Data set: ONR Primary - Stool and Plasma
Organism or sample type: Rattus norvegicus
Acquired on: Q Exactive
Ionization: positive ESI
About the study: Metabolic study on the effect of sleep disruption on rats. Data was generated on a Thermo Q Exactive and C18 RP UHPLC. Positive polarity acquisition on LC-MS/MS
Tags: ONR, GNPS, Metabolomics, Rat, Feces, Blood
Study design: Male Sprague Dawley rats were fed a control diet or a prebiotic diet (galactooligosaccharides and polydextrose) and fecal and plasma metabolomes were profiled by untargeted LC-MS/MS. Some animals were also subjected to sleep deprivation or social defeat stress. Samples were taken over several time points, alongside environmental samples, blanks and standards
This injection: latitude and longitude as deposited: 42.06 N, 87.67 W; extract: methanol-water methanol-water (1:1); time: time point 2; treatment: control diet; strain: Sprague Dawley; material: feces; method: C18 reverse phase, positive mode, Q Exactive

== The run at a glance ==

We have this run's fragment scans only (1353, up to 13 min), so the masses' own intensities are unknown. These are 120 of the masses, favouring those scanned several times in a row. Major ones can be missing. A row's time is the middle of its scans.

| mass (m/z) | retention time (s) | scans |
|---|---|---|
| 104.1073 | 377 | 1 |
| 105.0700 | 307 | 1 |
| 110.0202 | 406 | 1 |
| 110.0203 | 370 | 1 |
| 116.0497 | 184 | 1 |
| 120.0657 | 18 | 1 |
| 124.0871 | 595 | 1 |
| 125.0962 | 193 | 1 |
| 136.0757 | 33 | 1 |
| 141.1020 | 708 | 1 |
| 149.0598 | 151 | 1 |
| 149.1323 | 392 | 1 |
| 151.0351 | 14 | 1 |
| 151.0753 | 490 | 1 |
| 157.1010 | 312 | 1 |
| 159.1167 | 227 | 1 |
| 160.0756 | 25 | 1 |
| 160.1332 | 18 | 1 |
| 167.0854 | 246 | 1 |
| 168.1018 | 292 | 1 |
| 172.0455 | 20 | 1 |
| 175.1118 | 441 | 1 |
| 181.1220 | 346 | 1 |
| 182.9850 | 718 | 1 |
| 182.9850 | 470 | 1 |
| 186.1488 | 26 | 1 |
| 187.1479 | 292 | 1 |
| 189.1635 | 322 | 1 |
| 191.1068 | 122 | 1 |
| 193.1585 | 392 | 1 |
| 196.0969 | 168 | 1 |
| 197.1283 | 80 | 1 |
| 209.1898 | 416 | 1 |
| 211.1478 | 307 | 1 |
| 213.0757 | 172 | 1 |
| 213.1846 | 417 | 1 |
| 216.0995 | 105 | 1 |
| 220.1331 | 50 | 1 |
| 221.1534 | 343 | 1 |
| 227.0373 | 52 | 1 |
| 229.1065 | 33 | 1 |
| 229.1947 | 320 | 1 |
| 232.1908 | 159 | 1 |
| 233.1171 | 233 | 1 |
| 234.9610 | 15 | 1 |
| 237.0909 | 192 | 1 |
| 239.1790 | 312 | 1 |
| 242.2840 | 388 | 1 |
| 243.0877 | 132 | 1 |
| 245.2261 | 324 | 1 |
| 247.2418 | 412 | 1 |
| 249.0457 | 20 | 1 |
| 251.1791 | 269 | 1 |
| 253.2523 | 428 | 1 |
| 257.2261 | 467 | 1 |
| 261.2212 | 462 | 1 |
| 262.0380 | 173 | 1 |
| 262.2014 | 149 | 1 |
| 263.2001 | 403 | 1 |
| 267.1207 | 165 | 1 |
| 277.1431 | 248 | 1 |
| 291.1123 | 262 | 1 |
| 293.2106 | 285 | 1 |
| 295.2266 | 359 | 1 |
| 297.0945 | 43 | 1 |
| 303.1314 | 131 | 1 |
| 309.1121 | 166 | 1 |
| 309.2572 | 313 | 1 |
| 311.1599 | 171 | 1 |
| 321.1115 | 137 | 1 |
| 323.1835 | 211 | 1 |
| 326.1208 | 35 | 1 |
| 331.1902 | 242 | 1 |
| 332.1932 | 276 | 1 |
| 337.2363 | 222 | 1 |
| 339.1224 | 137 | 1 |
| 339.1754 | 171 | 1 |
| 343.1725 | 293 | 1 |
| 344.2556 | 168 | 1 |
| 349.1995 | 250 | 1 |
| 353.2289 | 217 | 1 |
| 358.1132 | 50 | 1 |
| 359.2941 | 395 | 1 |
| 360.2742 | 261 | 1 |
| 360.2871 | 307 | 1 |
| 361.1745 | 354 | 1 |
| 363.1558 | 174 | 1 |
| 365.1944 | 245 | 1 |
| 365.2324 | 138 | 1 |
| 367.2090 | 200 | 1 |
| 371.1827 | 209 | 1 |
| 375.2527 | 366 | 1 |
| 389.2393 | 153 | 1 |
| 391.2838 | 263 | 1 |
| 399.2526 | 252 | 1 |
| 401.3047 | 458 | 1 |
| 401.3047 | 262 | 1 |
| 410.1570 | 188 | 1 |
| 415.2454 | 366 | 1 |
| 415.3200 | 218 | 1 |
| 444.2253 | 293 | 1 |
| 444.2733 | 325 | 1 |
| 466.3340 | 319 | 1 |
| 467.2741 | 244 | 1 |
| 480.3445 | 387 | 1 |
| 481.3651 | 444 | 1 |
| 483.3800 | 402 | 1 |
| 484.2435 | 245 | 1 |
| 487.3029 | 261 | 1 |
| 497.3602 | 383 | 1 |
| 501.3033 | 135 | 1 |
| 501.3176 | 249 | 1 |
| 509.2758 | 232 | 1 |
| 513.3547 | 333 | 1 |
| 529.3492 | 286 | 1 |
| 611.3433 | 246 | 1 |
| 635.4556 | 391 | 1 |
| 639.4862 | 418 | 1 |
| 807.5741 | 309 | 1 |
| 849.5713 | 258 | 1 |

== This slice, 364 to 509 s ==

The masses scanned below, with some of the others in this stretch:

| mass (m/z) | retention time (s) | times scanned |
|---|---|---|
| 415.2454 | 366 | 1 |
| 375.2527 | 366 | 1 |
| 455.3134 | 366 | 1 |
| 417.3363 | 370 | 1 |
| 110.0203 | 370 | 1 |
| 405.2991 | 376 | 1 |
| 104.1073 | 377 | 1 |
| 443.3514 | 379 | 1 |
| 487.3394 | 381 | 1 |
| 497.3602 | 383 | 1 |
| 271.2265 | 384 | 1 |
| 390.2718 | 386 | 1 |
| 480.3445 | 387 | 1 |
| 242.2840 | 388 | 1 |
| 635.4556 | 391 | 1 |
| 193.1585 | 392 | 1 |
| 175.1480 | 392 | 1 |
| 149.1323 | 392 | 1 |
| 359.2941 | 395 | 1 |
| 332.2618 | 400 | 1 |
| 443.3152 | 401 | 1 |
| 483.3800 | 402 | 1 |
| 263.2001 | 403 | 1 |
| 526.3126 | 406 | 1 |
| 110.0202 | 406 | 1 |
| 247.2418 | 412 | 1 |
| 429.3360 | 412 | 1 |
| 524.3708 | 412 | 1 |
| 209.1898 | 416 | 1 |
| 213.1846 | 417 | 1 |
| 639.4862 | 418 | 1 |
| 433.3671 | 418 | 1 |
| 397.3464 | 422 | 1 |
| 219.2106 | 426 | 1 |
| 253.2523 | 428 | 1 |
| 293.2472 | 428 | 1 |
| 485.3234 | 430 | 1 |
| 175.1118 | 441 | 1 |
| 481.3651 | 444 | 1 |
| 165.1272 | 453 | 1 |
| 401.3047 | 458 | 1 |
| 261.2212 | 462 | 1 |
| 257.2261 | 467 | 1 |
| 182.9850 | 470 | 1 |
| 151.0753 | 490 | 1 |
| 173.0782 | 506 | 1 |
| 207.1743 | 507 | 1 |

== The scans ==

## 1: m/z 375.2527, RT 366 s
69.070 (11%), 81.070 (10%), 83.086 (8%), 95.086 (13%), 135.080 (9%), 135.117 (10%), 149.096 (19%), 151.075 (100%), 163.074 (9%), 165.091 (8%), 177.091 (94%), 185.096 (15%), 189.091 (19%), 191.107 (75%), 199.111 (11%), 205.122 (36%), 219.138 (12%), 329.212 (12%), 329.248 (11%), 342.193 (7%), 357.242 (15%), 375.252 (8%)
Composition C23H35O4+; not identified further.
Annotated peaks: 69.070 C5H9+ | 81.070 C6H9+ | 83.086 C6H11+ | 95.086 C7H11+ | 135.080 C9H11O+ | 135.117 C10H15+ | 149.096 C10H13O+ | 151.075 C9H11O2+ | 165.091 C10H13O2+ | 177.091 C11H13O2+ loss of C12H22O2 | 185.096 C13H13O+ loss of C10H22O3 | 189.091 C12H13O2+ loss of C11H22O2 | 191.107 C12H15O2+ loss of C11H20O2 | 205.122 C13H17O2+ loss of C10H18O2 | 219.138 C14H19O2+ loss of C9H16O2 | 329.212 C21H29O3+ loss of C2H6O | 329.248 C22H33O2+ loss of CH2O2 | 375.252 precursor

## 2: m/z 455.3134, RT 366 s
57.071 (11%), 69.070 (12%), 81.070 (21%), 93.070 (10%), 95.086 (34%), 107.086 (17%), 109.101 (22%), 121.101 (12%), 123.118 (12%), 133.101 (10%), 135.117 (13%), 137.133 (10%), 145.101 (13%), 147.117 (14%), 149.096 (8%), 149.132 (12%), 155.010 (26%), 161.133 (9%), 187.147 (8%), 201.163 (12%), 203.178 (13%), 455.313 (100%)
Ion formula probably C27H44NaO4+.
Ranked candidates for C27H44O4 [M+Na]+: Calcitetrol, C=C1C(=CC=C2CCCC3(C)C2CCC3C(C)CCC(O)C(C)(C)O)CC(O)CC1O (0.47) | none of these (0.53)
Annotated peaks: 57.071 C4H9+ | 69.070 C5H9+ | 81.070 C6H9+ | 93.070 C7H9+ | 95.086 C7H11+ | 107.086 C8H11+ | 109.101 C8H13+ | 121.101 C9H13+ | 123.118 C9H15+ | 133.101 C10H13+ | 135.117 C10H15+ | 137.133 C10H17+ | 145.101 C11H13+ | 147.117 C11H15+ | 149.096 C10H13O+ | 149.132 C11H17+ | 161.133 C12H17+ | 201.163 C15H21+ | 455.313 precursor

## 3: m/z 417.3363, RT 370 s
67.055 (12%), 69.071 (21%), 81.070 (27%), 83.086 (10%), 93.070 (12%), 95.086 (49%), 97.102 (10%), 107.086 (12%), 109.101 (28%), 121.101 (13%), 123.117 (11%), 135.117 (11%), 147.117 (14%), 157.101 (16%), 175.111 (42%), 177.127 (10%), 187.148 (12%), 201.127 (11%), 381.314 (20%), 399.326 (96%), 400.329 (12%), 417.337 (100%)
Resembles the [M+H-H2O]+ spectrum of cholestan-6-oxo-3,5-diol (LMST01010126) (CC(C)CCCC(C)C1CCC2C3CC(=O)C4(O)CC(O)CCC4(C)C3CCC12C, m/z 401.3414); the precursor differs by +O. Ion formula C27H45O3+. Reads as an extra oxygen (hydroxylated or oxidized form). The scaffold is a hypothesis.
Annotated peaks: 67.055 C5H7+ | 69.071 C5H9+ | 81.070 C6H9+ | 83.086 C6H11+ | 93.070 C7H9+ | 95.086 C7H11+ | 97.102 C7H13+ | 107.086 C8H11+ | 109.101 C8H13+ | 121.101 C9H13+ | 123.117 C9H15+ | 135.117 C10H15+ | 147.117 C11H15+ | 157.101 C12H13+ | 175.111 C12H15O+ | 177.127 C12H17O+ | 187.148 C14H19+ | 201.127 C14H17O+ | 399.326 C27H43O2+ loss of H2O | 417.337 precursor

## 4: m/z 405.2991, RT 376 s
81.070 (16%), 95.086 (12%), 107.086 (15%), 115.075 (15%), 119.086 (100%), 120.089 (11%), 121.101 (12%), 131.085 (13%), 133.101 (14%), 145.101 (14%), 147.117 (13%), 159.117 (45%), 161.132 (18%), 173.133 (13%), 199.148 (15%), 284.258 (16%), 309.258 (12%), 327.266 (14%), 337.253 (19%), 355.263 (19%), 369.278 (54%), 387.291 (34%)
Composition C25H41O4+; not identified further.
Annotated peaks: 81.070 C6H9+ | 95.086 C7H11+ | 107.086 C8H11+ | 115.075 C6H11O2+ | 119.086 C9H11+ | 121.101 C9H13+ | 131.085 C10H11+ | 133.101 C10H13+ | 145.101 C11H13+ | 147.117 C11H15+ | 159.117 C12H15+ | 161.132 C12H17+ | 173.133 C13H17+ | 199.148 C15H19+ | 309.258 C23H33+ | 337.253 C24H33O+ | 355.263 C24H35O2+ | 369.278 C25H37O2+ loss of 2 H2O | 387.291 C25H39O3+ loss of H2O

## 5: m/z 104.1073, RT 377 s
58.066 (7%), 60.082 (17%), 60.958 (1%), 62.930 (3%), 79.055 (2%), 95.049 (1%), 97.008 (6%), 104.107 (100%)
Composition C5H14NO+; not identified further. Class: Organonitrogen compounds. Possibly formed in the source.
Annotated peaks: 58.066 C3H8N+ loss of C2H6O | 60.082 C3H10N+ loss of C2H4O | 104.107 precursor

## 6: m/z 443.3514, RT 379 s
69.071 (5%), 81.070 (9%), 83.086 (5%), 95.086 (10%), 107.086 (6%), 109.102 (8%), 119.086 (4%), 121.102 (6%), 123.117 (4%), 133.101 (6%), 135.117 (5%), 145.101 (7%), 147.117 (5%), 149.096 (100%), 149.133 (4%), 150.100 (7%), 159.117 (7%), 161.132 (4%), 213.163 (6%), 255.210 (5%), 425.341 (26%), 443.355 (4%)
Composition C29H47O3+; not identified further.
Annotated peaks: 69.071 C5H9+ | 81.070 C6H9+ | 83.086 C6H11+ | 95.086 C7H11+ | 107.086 C8H11+ | 109.102 C8H13+ | 119.086 C9H11+ | 121.102 C9H13+ | 123.117 C9H15+ | 133.101 C10H13+ | 135.117 C10H15+ | 145.101 C11H13+ | 147.117 C11H15+ | 149.096 C10H13O+ | 149.133 C11H17+ | 159.117 C12H15+ | 161.132 C12H17+ | 213.163 C16H21+ | 425.341 C29H45O2+ loss of H2O | 443.355 precursor

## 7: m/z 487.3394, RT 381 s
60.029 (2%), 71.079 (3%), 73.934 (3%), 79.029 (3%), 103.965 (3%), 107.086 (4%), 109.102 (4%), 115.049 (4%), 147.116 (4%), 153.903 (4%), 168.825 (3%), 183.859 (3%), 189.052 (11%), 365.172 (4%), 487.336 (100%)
Low-mass fragments fit 107.086 C8H11+, 79.029 C4H3N2+.

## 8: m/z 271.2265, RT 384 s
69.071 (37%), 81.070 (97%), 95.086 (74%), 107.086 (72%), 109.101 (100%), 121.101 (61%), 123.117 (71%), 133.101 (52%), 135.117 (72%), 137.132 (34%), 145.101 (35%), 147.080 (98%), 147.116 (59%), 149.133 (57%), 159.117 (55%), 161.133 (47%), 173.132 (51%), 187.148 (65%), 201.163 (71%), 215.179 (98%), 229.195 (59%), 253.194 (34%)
Composition C16H31O3+; not identified further.
Annotated peaks: 69.071 C5H9+ | 81.070 C6H9+ loss of C10H22O3 | 95.086 C7H11+ loss of C9H20O3 | 107.086 C8H11+ | 109.101 C8H13+ loss of C8H18O3 | 121.101 C9H13+ | 123.117 C9H15+ loss of C7H16O3 | 133.101 C10H13+ | 135.117 C10H15+ | 137.132 C10H17+ loss of C6H14O3 | 145.101 C11H13+ | 147.116 C11H15+ | 149.133 C11H17+ | 173.132 C13H17+ | 187.148 C14H19+ | 201.163 C15H21+

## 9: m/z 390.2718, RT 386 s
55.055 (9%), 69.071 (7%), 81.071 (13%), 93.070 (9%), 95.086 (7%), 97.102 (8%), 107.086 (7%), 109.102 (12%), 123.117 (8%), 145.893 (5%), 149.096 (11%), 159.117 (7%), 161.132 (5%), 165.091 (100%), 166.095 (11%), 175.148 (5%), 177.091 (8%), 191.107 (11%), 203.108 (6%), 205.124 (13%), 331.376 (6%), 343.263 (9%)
Low-mass fragments fit 161.132 C12H17+, 159.117 C12H15+, 149.096 C10H13O+, 123.117 C9H15+, 109.102 C8H13+, 107.086 C8H11+, 97.102 C7H13+, 95.086 C7H11+, 93.070 C7H9+.

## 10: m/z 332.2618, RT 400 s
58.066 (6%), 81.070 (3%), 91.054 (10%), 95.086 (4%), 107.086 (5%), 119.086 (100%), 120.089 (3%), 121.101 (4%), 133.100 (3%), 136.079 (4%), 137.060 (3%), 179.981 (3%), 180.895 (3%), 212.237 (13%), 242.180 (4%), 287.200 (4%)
Ion C18H38NO2S+, likely [M+H]+ of C18H37NO2S; structure open. This scan alone may not settle the call.
Annotated peaks: 58.066 C3H8N+ | 91.054 C7H7+ | 107.086 C8H11+ | 119.086 C9H11+ | 121.101 C9H13+ | 212.237 C14H30N+ loss of C4H8O2S

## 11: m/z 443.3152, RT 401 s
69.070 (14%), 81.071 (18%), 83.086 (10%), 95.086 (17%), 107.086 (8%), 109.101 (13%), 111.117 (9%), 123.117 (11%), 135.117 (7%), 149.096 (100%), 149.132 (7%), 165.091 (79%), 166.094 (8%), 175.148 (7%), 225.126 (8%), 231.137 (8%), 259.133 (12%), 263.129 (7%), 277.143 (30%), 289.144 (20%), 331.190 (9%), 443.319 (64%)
Ranked ion formulas (unconfirmed): C28H43O4+, score 0.79. Under C28H43O4+: fragments: 331.190 C20H27O4+, 289.144 C17H21O4+, 263.129 C15H19O4+, 259.133 C16H19O3+, 175.148 C13H19+, 165.091 C10H13O2+, 149.132 C11H17+, 149.096 C10H13O+, 135.117 C10H15+, 123.117 C9H15+, 111.117 C8H15+, 109.101 C8H13+, 107.086 C8H11+, 95.086 C7H11+, 83.086 C6H11+, 81.071 C6H9+, 69.070 C5H9+.

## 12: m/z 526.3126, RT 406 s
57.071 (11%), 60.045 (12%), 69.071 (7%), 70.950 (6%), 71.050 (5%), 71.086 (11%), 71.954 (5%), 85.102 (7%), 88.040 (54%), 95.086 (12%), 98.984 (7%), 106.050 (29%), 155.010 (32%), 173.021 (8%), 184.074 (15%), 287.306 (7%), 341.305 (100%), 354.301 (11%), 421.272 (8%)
A weak lead: LPS 18:0, C24H48NO9P, [M+H]+. This scan alone may not settle the call.
Annotated peaks: 57.071 C4H9+ | 60.045 C2H6NO+ | 69.071 C5H9+ | 71.050 C4H7O+ | 71.086 C5H11+ | 85.102 C6H13+ | 88.040 C3H6NO2+ | 95.086 C7H11+ | 98.984 H4O4P+ | 106.050 C3H8NO3+ | 155.010 C3H8O5P+ | 173.021 C3H10O6P+ | 184.074 C5H15NO4P+ | 341.305 C21H41O3+ loss of C3H8NO6P | 354.301 C21H40NO3+ loss of C3H9O6P | 421.272 C21H42O6P+ loss of C3H7NO3

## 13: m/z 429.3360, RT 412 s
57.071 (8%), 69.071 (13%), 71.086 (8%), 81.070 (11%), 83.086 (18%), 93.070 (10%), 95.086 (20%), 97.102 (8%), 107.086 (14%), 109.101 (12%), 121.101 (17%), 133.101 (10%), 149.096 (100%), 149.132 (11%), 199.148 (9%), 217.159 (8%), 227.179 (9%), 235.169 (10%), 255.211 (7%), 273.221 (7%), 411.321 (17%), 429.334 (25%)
Ion C28H45O3+, likely [M+H]+ of C28H44O3; structure open.
Ranked candidates for C28H44O3 [M+H]+: Ergosterol peroxide, CC(C)C(C)C=CC(C)C1CCC2C1(C)CCC1C23C=CC2(CC(O)CCC12C)OO3 (0.20) | none of these (0.80)
Annotated peaks: 57.071 C4H9+ | 69.071 C5H9+ | 71.086 C5H11+ | 81.070 C6H9+ | 83.086 C6H11+ | 93.070 C7H9+ | 95.086 C7H11+ | 97.102 C7H13+ | 107.086 C8H11+ | 109.101 C8H13+ | 121.101 C9H13+ | 133.101 C10H13+ | 149.096 C10H13O+ | 149.132 C11H17+ | 199.148 C15H19+ | 217.159 C15H21O+ | 227.179 C17H23+ | 235.169 C15H23O2+ loss of C13H22O | 255.211 C19H27+ loss of C9H18O3 | 429.334 precursor

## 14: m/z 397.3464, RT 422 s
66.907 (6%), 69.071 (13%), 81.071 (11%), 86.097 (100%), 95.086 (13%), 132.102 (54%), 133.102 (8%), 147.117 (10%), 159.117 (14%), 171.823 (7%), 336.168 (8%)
Low-mass fragments fit 159.117 C12H15+, 147.117 C11H15+, 133.102 C10H13+, 132.102 C6H14NO2+, 86.097 C5H12N+. Possible markers: 86.097 (leucine or isoleucine immonium).

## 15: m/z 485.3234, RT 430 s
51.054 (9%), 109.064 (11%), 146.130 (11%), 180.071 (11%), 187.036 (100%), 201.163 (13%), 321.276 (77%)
Ion formula probably C28H46NaO5+. This ion alone may not settle the call.
Annotated peaks: 109.064 C7H9O+ | 187.036 C9H8NaO3+ | 201.163 C15H21+ | 321.276 C19H38NaO2+ loss of C9H8O3

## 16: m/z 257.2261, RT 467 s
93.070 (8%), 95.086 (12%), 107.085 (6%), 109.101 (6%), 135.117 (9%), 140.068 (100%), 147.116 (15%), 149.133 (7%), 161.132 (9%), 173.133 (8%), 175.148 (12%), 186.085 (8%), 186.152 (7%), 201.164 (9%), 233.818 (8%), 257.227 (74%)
Ion formula probably C19H29+. Possibly formed in the source.

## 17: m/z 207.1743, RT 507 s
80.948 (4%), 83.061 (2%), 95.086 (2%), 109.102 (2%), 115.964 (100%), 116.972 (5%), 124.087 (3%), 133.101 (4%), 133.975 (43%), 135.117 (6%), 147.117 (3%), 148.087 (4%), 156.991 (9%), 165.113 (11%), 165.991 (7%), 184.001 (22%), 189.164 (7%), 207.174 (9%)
Ion formula probably C14H23O+. This spectrum alone may not be enough to confirm it. Some main peaks are unassigned, so the spectrum may be mixed.

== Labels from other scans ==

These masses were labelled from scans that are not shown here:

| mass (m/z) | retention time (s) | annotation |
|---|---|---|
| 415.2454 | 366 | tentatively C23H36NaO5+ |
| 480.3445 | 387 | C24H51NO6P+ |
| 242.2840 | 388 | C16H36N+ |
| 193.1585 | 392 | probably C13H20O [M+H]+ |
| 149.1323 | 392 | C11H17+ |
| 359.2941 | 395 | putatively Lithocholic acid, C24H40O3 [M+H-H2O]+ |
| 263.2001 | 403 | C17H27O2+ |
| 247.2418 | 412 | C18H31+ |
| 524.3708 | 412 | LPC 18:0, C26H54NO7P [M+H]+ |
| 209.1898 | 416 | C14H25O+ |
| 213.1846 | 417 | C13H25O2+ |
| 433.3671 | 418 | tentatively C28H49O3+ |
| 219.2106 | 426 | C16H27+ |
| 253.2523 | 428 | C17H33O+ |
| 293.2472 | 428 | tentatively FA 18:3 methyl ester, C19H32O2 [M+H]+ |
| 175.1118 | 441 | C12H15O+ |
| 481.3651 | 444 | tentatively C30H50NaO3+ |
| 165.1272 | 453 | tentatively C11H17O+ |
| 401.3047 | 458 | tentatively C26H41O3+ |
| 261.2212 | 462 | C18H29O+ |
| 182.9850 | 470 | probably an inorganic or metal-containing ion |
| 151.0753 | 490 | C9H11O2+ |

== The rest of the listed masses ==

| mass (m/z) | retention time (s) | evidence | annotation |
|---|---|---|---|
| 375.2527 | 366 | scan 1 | C23H35O4+ |
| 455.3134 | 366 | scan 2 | tentatively C27H44NaO4+ |
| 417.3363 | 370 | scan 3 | C27H45O3+ |
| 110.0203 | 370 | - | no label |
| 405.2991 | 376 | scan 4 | C25H41O4+ |
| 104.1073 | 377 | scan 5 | C5H14NO+ |
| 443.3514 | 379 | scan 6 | C29H47O3+ |
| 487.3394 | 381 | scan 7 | no label |
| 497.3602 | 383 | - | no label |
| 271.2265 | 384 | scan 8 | C16H31O3+ |
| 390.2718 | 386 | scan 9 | no label |
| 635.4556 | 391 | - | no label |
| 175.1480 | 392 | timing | probably [M+H-H2O]+ of the molecule that gives 193.1585 (C13H20O) |
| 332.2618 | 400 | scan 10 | probably C18H37NO2S [M+H]+ |
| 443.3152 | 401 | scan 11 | no label |
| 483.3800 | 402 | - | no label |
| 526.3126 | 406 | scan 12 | tentatively LPS 18:0, C24H48NO9P [M+H]+ |
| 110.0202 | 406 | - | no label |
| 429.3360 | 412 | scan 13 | probably C28H44O3 [M+H]+ |
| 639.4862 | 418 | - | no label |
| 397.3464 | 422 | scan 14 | no label |
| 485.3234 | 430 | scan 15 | tentatively C28H46NaO5+ |
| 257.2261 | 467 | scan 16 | tentatively C19H29+ |
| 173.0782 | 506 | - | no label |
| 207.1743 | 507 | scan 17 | tentatively C14H23O+ (the spectrum may be mixed) |

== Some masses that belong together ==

- At 392 s, 2 masses probably come from one molecule, C13H20O: 193.1585 [M+H]+ and 175.1480 [M+H-H2O]+.